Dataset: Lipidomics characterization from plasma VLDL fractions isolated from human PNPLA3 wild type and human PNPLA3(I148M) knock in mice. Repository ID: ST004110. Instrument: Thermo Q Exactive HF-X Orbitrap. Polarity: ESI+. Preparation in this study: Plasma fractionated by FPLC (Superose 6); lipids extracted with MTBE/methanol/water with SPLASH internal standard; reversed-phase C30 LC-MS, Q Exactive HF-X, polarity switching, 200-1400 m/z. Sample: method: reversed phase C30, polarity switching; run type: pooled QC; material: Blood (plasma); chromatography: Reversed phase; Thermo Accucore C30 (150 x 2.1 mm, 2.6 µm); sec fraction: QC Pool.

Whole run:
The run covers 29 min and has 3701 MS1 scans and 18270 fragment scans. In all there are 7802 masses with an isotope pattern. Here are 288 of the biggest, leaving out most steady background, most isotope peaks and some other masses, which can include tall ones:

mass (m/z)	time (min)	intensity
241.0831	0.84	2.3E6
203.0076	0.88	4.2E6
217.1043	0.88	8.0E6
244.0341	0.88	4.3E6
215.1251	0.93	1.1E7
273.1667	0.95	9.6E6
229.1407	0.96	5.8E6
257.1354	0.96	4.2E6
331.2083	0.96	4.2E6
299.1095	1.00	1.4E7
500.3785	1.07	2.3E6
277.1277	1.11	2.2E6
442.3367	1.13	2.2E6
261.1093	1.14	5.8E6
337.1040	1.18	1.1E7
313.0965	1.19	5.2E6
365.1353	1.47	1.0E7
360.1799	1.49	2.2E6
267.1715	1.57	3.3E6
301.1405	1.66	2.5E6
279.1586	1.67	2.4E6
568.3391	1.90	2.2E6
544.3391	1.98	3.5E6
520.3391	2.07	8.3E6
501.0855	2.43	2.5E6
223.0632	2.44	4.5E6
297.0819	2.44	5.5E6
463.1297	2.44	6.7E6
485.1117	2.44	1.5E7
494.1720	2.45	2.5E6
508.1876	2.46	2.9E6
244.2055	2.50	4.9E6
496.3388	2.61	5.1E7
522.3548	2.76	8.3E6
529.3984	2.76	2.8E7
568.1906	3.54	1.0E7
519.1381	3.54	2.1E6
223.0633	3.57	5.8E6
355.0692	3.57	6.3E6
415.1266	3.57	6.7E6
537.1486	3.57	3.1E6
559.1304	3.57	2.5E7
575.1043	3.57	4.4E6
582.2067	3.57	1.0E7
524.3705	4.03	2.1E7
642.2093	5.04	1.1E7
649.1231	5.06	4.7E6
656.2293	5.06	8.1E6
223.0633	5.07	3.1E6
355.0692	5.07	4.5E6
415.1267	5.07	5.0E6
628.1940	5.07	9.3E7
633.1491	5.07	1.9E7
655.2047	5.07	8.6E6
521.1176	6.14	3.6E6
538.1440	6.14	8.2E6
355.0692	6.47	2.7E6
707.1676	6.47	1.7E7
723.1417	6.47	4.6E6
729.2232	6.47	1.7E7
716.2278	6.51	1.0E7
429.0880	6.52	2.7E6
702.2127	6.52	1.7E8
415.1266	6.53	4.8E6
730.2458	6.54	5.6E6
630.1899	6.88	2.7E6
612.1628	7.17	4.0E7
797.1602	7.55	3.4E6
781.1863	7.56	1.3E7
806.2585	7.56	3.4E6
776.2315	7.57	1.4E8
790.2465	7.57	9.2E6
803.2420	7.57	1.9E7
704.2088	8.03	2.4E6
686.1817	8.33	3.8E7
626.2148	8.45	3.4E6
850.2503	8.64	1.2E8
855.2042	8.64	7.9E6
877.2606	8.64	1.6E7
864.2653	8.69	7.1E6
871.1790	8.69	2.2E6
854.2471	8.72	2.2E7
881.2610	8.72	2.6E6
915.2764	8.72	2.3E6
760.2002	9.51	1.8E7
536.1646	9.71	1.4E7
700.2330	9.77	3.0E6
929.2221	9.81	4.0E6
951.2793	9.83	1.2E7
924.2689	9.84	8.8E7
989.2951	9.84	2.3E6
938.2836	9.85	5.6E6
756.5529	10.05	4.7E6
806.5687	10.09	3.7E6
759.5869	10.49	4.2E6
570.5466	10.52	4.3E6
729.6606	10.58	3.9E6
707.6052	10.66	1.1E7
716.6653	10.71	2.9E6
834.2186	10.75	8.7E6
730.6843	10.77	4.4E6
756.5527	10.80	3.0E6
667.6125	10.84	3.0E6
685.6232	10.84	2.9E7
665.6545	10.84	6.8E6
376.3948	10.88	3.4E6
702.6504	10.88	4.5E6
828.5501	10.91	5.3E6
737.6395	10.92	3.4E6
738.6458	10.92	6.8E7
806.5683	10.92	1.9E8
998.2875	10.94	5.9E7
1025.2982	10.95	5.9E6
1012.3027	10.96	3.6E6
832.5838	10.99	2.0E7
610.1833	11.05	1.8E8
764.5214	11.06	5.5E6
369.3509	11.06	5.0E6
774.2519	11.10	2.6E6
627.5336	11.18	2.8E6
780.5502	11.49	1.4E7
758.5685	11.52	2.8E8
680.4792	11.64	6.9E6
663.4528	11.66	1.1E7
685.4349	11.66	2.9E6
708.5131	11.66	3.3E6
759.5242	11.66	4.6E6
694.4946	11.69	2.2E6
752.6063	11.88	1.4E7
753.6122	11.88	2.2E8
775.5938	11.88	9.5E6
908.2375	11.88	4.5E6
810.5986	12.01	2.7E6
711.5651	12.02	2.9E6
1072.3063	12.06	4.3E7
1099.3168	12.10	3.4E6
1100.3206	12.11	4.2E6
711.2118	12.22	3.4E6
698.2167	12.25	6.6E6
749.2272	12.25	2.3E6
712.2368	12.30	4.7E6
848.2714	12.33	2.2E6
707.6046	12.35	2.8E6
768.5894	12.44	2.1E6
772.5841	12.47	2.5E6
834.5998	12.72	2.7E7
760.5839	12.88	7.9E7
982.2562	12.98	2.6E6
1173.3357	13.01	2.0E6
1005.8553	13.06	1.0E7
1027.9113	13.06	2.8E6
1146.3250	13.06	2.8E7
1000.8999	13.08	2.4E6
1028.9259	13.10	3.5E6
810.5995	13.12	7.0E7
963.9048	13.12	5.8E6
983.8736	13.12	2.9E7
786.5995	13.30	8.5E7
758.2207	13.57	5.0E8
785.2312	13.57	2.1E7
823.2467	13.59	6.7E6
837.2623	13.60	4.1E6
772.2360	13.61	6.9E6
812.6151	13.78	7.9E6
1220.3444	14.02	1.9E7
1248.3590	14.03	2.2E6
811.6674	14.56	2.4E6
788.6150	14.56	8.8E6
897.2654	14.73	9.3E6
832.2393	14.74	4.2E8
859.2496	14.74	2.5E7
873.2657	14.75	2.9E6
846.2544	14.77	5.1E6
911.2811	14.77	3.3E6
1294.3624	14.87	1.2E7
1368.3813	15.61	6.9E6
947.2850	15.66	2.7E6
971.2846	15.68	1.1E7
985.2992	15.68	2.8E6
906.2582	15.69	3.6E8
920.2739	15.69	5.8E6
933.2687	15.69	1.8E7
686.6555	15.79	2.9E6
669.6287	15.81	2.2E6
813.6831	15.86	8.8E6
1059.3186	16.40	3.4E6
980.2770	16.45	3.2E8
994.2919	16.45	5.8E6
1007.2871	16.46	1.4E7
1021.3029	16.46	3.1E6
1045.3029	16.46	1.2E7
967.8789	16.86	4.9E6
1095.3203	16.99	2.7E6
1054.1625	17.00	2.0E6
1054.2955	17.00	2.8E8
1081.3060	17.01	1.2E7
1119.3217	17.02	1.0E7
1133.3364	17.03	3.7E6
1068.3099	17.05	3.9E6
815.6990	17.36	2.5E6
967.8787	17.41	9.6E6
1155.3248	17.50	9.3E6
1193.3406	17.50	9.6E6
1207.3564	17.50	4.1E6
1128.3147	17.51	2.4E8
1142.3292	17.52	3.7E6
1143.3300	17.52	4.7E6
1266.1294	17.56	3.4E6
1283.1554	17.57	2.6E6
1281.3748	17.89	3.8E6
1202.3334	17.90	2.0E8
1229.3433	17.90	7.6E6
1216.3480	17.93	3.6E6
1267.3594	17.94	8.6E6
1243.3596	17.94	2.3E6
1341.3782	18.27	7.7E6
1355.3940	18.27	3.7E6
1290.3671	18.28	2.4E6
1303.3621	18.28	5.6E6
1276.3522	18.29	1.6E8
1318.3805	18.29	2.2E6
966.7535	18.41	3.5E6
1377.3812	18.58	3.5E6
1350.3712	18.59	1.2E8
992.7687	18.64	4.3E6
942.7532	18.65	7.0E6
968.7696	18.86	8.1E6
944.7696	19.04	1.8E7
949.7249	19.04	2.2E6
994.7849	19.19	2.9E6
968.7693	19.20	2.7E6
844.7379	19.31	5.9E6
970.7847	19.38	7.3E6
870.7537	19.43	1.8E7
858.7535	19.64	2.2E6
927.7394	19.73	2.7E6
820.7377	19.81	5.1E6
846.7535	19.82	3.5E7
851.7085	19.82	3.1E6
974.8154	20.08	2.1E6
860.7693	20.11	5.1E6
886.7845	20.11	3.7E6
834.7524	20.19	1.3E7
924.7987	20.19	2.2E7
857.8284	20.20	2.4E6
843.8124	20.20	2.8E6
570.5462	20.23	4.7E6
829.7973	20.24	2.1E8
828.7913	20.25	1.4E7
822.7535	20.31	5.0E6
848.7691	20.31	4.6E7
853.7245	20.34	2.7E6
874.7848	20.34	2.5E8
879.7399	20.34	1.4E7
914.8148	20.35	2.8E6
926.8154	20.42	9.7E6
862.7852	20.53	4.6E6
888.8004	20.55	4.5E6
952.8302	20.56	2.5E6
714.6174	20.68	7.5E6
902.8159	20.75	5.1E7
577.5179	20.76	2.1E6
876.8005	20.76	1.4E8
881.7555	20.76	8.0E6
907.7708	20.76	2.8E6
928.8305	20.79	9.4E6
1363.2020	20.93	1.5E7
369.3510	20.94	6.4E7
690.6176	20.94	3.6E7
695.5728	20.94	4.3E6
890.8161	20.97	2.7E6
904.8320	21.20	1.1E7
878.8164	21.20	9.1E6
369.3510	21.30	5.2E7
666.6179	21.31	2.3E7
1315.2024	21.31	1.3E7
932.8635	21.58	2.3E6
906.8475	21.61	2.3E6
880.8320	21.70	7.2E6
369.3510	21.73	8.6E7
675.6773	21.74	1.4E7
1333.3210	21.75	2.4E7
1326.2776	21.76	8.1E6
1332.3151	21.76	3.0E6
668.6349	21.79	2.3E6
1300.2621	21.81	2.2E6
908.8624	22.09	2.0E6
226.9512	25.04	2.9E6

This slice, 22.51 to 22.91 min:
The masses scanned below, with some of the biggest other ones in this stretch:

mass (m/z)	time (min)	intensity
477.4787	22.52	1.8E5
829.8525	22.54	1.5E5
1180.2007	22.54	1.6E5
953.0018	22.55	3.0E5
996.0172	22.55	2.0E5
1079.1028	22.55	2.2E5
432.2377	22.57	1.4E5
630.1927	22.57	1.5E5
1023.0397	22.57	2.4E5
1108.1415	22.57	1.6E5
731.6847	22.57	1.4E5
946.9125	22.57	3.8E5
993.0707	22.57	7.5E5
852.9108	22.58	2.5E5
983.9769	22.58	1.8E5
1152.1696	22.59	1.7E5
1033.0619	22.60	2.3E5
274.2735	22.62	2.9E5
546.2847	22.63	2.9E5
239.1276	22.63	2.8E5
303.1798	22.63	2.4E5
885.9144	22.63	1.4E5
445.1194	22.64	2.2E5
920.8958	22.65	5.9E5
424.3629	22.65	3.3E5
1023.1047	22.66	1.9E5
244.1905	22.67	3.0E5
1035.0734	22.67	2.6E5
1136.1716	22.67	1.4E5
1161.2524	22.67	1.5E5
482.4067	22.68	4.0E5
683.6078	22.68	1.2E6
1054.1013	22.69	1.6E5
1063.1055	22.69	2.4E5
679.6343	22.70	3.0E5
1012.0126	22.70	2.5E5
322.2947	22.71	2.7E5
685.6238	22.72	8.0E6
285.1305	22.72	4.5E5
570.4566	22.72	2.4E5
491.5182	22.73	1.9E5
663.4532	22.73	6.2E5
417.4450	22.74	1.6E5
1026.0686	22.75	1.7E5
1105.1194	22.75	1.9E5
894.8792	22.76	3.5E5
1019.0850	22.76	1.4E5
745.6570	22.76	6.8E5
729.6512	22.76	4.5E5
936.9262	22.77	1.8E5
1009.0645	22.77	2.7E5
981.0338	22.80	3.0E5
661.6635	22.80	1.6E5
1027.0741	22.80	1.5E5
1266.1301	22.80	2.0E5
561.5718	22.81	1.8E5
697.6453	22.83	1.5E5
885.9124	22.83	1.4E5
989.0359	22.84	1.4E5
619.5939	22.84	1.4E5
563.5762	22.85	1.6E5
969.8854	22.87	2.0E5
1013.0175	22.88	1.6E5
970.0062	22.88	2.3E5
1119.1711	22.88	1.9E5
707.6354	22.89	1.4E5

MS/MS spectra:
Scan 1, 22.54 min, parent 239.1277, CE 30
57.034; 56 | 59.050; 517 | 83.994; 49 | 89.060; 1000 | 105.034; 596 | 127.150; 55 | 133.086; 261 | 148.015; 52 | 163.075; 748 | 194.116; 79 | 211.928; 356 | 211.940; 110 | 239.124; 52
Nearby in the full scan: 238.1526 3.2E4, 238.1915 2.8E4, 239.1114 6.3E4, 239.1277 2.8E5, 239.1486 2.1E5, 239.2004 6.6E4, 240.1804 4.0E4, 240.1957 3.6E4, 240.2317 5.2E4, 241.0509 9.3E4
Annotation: Likely formula C13H18O4 ([M+H]+, ion C13H19O4+).
Peak formulas, by exact mass: 57.034 C3H5O+ | 59.050 C3H7O+ | 89.060 C4H9O2+ | 105.034 C7H5O+ | 133.086 C6H13O3+ | 163.075 C10H11O2+ loss of C3H8O2
Possible structures for C13H18O4 [M+H]+ (probability): 14% 2-[2-(2-methoxyethoxy)ethoxy]-1-phenylethanone, COCCOCCOCC(=O)c1ccccc1 | 9% 1-(2-hydroxypropoxy)propan-2-yl benzoate, CC(O)COCC(C)OC(=O)c1ccccc1 | 77% not listed

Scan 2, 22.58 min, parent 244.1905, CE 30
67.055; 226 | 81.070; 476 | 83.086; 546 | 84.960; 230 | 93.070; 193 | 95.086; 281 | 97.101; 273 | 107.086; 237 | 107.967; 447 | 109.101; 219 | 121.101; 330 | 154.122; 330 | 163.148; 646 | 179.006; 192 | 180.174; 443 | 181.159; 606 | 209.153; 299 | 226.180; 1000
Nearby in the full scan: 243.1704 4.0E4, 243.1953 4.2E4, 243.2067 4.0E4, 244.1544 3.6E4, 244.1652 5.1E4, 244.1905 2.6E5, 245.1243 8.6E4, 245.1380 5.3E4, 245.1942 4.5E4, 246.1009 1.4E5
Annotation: Likely formula C13H25NO3 ([M+H]+, ion C13H26NO3+).
Peak formulas, by exact mass: 67.055 C5H7+ | 81.070 C6H9+ | 83.086 C6H11+ | 93.070 C7H9+ | 95.086 C7H11+ | 97.101 C7H13+ | 107.086 C8H11+ | 109.101 C8H13+ | 121.101 C9H13+ | 154.122 C9H16NO+ loss of C4H10O2 | 163.148 C12H19+ | 180.174 C12H22N+ loss of CH2O2 + H2O | 181.159 C12H21O+ loss of CH5NO2 | 209.153 C13H21O2+ loss of H2O + NH3 | 226.180 C13H24NO2+ loss of H2O
Possible structures for C13H25NO3 [M+H]+ (probability): 12% 13-amino-13-oxotridecanoic acid, NC(=O)CCCCCCCCCCCC(=O)O (in silico) | 88% not listed

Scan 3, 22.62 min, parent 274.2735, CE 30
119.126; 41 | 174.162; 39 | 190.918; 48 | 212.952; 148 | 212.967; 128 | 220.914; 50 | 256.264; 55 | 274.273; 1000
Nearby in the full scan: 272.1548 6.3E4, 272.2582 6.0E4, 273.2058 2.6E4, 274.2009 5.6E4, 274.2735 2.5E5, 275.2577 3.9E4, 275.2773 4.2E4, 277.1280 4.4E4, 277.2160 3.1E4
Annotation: Best ion formula, uncertain: C16H36NO2+.

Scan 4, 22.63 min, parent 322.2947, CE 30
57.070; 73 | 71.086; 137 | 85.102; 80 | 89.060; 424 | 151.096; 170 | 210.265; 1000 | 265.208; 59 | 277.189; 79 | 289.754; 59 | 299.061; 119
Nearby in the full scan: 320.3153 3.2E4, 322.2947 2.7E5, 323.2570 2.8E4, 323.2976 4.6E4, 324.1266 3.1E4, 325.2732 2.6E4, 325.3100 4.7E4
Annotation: Likely formula C17H36O4 ([M+NH4]+, ion C17H40NO4+).

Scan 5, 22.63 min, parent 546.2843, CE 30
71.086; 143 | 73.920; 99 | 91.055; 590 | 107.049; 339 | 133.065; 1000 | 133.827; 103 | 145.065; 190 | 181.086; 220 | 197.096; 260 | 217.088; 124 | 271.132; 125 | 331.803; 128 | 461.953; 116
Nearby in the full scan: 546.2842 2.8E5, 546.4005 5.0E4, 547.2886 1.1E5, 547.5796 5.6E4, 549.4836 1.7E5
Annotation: Tentative formulas, best first: C33H40NO6+ 0.83. Assuming C33H40NO6+: assigned ions: 271.132 C17H19O3+, 197.096 C14H13O+, 181.086 C10H13O3+, 145.065 C10H9O+, 133.065 C9H9O+, 107.049 C7H7O+, 91.055 C7H7+, 71.086 C5H11+. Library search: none.

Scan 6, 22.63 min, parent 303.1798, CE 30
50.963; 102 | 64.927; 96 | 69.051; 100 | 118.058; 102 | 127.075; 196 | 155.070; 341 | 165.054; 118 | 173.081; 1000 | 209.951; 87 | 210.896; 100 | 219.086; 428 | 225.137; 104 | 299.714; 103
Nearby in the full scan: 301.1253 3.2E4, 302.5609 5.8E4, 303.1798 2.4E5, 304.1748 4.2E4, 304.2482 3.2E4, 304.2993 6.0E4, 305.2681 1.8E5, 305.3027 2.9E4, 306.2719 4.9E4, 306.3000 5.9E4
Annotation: Likely formula C15H26O6 ([M+H]+, ion C15H27O6+).
Peak formulas, by exact mass: 127.075 C7H11O2+ | 155.070 C8H11O3+ | 165.054 C9H9O3+ | 173.081 C8H13O4+ | 219.086 C9H15O6+ loss of C6H12

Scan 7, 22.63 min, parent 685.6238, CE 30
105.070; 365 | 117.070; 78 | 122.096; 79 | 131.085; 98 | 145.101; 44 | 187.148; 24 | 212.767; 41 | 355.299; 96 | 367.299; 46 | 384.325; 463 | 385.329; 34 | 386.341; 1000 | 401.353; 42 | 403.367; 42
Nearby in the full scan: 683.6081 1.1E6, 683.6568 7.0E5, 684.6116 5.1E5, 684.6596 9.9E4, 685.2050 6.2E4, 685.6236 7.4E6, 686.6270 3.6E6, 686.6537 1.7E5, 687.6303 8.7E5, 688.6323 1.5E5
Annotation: Best ion formula, uncertain: C44H81N2O3+.

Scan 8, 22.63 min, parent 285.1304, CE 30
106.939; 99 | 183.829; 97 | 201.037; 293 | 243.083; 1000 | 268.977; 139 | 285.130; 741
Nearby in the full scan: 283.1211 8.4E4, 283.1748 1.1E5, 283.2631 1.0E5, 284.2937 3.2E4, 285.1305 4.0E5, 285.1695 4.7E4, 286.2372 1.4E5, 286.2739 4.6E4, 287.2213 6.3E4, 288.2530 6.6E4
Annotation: Losses from the precursor: C3H6 to 243.083. Tentative formulas, best first: C18H21OS+ 0.33. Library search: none.

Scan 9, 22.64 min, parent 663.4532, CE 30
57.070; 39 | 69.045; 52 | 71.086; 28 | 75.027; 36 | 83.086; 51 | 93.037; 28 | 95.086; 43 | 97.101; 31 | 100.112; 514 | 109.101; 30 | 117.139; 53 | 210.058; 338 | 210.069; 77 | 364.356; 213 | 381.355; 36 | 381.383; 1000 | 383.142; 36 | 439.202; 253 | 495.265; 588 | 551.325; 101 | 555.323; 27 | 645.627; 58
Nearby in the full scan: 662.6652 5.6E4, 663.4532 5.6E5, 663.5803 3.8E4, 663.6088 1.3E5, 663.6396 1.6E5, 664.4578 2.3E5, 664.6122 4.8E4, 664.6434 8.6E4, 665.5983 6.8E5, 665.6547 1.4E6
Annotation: Likely formula C42H63O4P ([M+H]+, ion C42H64O4P+).

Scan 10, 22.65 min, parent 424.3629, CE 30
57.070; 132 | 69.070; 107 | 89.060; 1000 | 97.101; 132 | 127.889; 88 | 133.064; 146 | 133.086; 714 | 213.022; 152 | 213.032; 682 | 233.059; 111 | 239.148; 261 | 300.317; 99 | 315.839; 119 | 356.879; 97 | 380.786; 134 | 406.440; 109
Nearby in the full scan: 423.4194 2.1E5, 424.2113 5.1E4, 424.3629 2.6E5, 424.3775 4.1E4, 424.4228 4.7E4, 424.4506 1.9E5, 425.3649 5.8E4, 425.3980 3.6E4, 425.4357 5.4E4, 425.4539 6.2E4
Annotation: Likely Laureth-5, CCCCCCCCCCCCOCCOCCOCCOCCOCCO or a close isomer (C22H46O6, [M+NH4]+). This scan alone may not settle the call. The spectrum may be mixed.
Peak formulas, by exact mass: 57.070 C4H9+ | 69.070 C5H9+ | 97.101 C7H13+ | 133.064 C9H9O+ | 239.148 C10H23O6+
Possible structures for C22H46O6 [M+NH4]+ (probability): 32% Laureth-5, CCCCCCCCCCCCOCCOCCOCCOCCOCCO | 15% CCCCCCCCCCC(C)OCCOCCOCCOCCOCCO | 53% not listed

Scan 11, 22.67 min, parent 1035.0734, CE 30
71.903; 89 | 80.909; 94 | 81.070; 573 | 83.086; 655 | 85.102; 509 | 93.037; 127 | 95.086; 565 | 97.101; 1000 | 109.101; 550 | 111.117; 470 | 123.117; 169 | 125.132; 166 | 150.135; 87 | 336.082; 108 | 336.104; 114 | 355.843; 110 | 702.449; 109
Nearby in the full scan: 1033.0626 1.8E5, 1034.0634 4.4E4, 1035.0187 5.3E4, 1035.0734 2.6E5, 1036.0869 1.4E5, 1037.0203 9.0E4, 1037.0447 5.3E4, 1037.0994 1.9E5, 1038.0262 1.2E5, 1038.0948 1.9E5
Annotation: By mass alone: 125.132 C9H17+, 123.117 C9H15+, 111.117 C8H15+, 109.101 C8H13+, 97.101 C7H13+, 95.086 C7H11+, 85.102 C6H13+, 83.086 C6H11+, 81.070 C6H9+. Formula: undetermined. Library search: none.

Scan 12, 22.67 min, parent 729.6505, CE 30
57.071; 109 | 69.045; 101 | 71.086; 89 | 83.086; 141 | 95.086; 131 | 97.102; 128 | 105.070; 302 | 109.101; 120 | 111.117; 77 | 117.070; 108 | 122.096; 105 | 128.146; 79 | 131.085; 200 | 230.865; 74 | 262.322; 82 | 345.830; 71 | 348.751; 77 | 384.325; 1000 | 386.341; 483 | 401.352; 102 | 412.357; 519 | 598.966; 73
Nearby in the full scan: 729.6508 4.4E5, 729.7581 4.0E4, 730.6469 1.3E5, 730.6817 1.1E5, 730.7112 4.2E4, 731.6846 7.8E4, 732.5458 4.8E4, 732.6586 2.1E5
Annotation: By mass alone: 131.085 C10H11+, 122.096 C8H12N+, 117.070 C9H9+, 111.117 C8H15+, 109.101 C8H13+, 105.070 C8H9+, 97.102 C7H13+, 95.086 C7H11+, 83.086 C6H11+. Tentative formulas, best first: C46H85N2O4+ 0.33. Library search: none.

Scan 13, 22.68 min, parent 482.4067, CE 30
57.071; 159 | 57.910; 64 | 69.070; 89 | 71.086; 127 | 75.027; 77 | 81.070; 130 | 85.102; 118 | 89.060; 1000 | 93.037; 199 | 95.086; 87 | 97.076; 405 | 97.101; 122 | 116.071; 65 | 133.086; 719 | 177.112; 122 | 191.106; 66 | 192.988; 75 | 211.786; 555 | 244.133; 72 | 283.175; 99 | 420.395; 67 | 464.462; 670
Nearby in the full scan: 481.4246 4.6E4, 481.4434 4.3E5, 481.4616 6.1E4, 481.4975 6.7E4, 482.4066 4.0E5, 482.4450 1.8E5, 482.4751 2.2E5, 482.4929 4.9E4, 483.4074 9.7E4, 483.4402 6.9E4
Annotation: By mass alone: 133.086 C6H13O3+, 116.071 C5H10NO2+, 97.101 C7H13+, 97.076 C5H9N2+, 95.086 C7H11+, 89.060 C4H9O2+, 85.102 C6H13+, 81.070 C6H9+, 71.086 C5H11+. Possible markers: 133.086 (polyethylene glycol unit), 89.060 (polyethylene glycol unit). Formula: undetermined. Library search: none. The spectrum may be mixed.

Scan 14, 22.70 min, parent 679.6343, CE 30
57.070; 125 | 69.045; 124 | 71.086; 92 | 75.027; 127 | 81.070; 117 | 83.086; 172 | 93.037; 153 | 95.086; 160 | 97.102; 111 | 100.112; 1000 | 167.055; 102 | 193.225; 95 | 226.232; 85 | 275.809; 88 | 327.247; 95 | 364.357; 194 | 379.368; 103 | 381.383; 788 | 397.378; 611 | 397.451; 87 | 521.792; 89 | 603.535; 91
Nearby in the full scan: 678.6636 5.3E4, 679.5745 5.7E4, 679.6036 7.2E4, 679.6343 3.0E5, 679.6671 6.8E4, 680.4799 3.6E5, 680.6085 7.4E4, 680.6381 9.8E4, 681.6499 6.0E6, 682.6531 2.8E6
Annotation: Ion formula C42H83N2O4+; adduct and structure open.
Peak formulas, by exact mass: 57.070 C4H9+ | 69.045 C3H5N2+ | 71.086 C5H11+ | 81.070 C6H9+ | 83.086 C6H11+ | 95.086 C7H11+ | 97.102 C7H13+ | 100.112 C6H14N+ | 364.357 C24H46NO+ | 379.368 C24H47N2O+ | 397.451 C26H57N2+

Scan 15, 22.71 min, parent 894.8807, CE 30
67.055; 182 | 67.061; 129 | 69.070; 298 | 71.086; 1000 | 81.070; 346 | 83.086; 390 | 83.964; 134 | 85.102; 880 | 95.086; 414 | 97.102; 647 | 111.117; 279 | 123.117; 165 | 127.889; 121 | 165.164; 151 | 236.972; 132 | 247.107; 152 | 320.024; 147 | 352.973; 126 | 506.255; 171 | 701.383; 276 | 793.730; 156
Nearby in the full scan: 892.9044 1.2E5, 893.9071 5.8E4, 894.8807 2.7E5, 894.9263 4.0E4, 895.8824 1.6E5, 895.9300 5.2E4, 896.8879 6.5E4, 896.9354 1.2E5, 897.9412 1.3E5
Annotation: By mass alone: 165.164 C12H21+, 123.117 C9H15+, 111.117 C8H15+, 97.102 C7H13+, 95.086 C7H11+, 85.102 C6H13+, 83.086 C6H11+, 81.070 C6H9+, 71.086 C5H11+, 69.070 C5H9+. Formula: undetermined. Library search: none.

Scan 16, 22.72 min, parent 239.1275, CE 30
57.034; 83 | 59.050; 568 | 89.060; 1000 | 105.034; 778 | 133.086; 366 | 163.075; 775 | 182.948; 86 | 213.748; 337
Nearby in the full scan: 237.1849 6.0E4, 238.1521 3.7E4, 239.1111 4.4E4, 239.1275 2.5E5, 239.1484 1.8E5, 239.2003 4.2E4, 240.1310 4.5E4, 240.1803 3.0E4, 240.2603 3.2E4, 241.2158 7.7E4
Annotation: Likely formula C13H18O4 ([M+H]+, ion C13H19O4+).
Peak formulas, by exact mass: 57.034 C3H5O+ | 59.050 C3H7O+ | 89.060 C4H9O2+ | 105.034 C7H5O+ | 133.086 C6H13O3+ | 163.075 C10H11O2+ loss of C3H8O2
Possible structures for C13H18O4 [M+H]+ (probability): 14% 2-[2-(2-methoxyethoxy)ethoxy]-1-phenylethanone, COCCOCCOCC(=O)c1ccccc1 | 9% 1-(2-hydroxypropoxy)propan-2-yl benzoate, CC(O)COCC(C)OC(=O)c1ccccc1 | 77% not listed

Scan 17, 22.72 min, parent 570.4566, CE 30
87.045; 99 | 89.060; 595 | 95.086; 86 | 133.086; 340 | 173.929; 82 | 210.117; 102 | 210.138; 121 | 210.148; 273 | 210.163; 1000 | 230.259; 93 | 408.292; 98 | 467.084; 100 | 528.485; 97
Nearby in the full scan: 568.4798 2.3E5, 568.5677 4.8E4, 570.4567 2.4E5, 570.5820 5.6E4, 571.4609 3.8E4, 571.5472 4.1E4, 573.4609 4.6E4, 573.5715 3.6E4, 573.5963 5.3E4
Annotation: Best ion formula, uncertain: C29H64NO9+.

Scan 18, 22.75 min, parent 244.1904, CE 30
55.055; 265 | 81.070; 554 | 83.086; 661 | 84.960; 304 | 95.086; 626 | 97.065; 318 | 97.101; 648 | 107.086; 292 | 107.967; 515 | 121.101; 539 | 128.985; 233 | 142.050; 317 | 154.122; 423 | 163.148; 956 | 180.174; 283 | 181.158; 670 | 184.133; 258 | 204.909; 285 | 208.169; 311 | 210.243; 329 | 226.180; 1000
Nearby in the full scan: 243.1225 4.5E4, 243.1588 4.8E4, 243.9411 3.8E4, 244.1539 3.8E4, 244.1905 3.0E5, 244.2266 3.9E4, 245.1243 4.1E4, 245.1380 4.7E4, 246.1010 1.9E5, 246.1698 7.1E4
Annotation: Likely formula C13H25NO3 ([M+H]+, ion C13H26NO3+).
Peak formulas, by exact mass: 55.055 C4H7+ | 81.070 C6H9+ | 83.086 C6H11+ | 95.086 C7H11+ | 97.065 C6H9O+ | 97.101 C7H13+ | 107.086 C8H11+ | 121.101 C9H13+ | 154.122 C9H16NO+ loss of C4H10O2 | 163.148 C12H19+ | 180.174 C12H22N+ loss of CH2O2 + H2O | 181.158 C12H21O+ loss of CH5NO2 | 184.133 C10H18NO2+ loss of C3H8O | 208.169 C13H22NO+ loss of 2 H2O | 226.180 C13H24NO2+ loss of H2O
Possible structures for C13H25NO3 [M+H]+ (probability): 8% 12-formamidododecanoic acid, O=CNCCCCCCCCCCCC(=O)O | 8% N-Undecanoylglycine, CCCCCCCCCCC(=O)NCC(=O)O | 3% 13-amino-13-oxotridecanoic acid, NC(=O)CCCCCCCCCCCC(=O)O (in silico) | 81% not listed

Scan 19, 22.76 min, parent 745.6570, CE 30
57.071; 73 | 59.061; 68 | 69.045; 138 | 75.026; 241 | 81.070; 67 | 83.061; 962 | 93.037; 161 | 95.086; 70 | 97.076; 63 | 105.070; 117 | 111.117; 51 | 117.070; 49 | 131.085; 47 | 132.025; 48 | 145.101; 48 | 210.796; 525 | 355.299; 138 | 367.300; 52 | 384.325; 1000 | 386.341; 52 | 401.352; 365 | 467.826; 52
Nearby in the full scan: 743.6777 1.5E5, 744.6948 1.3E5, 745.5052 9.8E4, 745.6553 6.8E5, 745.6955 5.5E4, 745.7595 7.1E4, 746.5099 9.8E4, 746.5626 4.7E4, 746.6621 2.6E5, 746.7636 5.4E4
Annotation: By mass alone: 111.117 C8H15+, 105.070 C8H9+, 97.076 C5H9N2+, 95.086 C7H11+, 83.061 C4H7N2+, 81.070 C6H9+. Formula: undetermined. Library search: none.

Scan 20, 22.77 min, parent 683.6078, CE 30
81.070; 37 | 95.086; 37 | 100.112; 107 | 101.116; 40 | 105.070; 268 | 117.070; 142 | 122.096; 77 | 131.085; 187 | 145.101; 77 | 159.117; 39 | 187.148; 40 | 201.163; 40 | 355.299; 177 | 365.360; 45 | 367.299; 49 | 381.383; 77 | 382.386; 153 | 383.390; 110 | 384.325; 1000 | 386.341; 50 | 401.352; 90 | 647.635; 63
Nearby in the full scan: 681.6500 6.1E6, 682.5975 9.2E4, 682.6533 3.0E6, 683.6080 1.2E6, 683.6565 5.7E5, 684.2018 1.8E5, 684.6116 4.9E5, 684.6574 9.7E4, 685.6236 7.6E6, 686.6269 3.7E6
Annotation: By mass alone: 145.101 C11H13+, 131.085 C10H11+, 122.096 C8H12N+, 117.070 C9H9+, 105.070 C8H9+, 100.112 C6H14N+. Formula: undetermined. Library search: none.

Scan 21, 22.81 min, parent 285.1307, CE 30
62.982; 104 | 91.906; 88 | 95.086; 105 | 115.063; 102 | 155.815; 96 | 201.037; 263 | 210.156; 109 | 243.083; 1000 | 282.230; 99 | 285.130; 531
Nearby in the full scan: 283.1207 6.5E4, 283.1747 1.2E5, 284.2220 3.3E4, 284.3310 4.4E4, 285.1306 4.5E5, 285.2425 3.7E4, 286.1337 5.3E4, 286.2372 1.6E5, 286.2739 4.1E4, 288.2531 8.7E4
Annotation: Losses from the precursor: C3H6 to 243.083. By mass alone: 95.086 C7H11+. Tentative formulas, best first: C18H21OS+ 0.11. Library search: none.

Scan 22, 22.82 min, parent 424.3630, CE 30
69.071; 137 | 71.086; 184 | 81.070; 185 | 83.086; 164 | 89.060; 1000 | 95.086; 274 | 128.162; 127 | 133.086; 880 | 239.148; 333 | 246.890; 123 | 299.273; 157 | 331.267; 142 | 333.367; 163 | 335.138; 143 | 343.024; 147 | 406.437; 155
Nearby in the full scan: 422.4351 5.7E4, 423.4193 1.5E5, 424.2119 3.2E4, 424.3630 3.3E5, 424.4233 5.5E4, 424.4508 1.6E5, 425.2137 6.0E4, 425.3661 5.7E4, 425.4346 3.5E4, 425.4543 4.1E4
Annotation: Likely Laureth-5, CCCCCCCCCCCCOCCOCCOCCOCCOCCO or a close isomer (C22H46O6, [M+NH4]+). Class: Organooxygen compounds.
Peak formulas, by exact mass: 69.071 C5H9+ | 71.086 C5H11+ | 81.070 C6H9+ | 83.086 C6H11+ | 95.086 C7H11+ | 239.148 C10H23O6+
Possible structures for C22H46O6 [M+NH4]+ (probability): 20% Laureth-5, CCCCCCCCCCCCOCCOCCOCCOCCOCCO | 17% CCCCCCCCCCC(C)OCCOCCOCCOCCOCCO | 63% not listed

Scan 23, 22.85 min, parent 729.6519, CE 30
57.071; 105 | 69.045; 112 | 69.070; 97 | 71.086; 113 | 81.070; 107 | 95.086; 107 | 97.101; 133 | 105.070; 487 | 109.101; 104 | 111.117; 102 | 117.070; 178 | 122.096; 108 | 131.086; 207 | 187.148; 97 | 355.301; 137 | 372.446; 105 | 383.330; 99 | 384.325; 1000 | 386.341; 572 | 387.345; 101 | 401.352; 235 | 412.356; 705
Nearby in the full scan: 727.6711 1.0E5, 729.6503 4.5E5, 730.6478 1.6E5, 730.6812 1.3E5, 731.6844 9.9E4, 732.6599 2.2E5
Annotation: By mass alone: 131.086 C10H11+, 122.096 C8H12N+, 117.070 C9H9+, 111.117 C8H15+, 109.101 C8H13+, 105.070 C8H9+, 97.101 C7H13+, 95.086 C7H11+, 81.070 C6H9+, 71.086 C5H11+, 69.045 C3H5N2+. Formula: undetermined. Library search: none.

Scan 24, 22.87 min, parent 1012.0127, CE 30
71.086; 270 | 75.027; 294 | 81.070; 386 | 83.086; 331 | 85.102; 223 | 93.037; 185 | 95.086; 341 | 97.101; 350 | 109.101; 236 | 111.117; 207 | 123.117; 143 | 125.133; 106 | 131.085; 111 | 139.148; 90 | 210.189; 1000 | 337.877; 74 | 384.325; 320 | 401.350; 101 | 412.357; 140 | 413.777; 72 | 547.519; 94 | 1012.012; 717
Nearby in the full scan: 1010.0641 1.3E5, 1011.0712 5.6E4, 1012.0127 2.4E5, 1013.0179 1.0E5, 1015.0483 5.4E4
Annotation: By mass alone: 131.085 C10H11+, 125.133 C9H17+, 123.117 C9H15+, 111.117 C8H15+, 109.101 C8H13+, 97.101 C7H13+, 95.086 C7H11+, 85.102 C6H13+, 83.086 C6H11+, 81.070 C6H9+, 71.086 C5H11+. Formula: undetermined. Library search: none.

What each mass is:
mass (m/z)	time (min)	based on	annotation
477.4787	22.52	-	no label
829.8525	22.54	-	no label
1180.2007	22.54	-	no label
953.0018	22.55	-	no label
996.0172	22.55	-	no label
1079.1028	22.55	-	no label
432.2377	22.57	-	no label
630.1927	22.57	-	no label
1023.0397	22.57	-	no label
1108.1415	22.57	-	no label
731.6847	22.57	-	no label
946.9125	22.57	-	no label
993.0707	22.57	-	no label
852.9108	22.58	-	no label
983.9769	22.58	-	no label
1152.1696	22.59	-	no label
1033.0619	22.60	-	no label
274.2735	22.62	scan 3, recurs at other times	tentatively C16H36NO2+ (perhaps background, or a peak's tail)
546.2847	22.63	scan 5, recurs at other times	no label (perhaps background, or a peak's tail)
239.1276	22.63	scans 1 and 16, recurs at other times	probably C13H18O4 [M+H]+ (perhaps background, or a peak's tail)
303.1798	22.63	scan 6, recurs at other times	probably C15H26O6 [M+H]+ (perhaps background, or a peak's tail)
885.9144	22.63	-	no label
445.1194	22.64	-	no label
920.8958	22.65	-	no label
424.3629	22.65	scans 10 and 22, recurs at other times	likely Laureth-5 or an isomer, C22H46O6 [M+NH4]+ (the spectrum may be mixed), usually a lab contaminant (perhaps background, or a peak's tail)
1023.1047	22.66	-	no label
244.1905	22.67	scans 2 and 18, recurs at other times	probably C13H25NO3 [M+H]+ (perhaps background, or a peak's tail)
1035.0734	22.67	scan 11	no label
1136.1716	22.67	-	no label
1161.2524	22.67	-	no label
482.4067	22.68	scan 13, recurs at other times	no label (perhaps background, or a peak's tail)
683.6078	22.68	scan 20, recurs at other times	no label (perhaps background, or a peak's tail)
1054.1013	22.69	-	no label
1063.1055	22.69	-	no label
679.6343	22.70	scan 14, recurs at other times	C42H83N2O4+ (perhaps background, or a peak's tail)
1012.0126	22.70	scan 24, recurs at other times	no label (perhaps background, or a peak's tail)
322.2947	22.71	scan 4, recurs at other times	probably C17H36O4 [M+NH4]+ (perhaps background, or a peak's tail)
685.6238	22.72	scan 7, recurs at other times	tentatively C44H81N2O3+ (perhaps background, or a peak's tail)
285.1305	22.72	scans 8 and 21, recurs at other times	no label (perhaps background, or a peak's tail)
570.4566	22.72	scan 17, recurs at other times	tentatively C29H64NO9+ (perhaps background, or a peak's tail)
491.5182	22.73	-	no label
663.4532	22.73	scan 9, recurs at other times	probably C42H63O4P [M+H]+ (perhaps background, or a peak's tail)
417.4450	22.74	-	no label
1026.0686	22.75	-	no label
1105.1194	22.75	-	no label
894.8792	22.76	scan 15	no label
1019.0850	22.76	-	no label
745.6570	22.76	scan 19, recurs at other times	no label (perhaps background, or a peak's tail)
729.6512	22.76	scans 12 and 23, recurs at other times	no label (perhaps background, or a peak's tail)
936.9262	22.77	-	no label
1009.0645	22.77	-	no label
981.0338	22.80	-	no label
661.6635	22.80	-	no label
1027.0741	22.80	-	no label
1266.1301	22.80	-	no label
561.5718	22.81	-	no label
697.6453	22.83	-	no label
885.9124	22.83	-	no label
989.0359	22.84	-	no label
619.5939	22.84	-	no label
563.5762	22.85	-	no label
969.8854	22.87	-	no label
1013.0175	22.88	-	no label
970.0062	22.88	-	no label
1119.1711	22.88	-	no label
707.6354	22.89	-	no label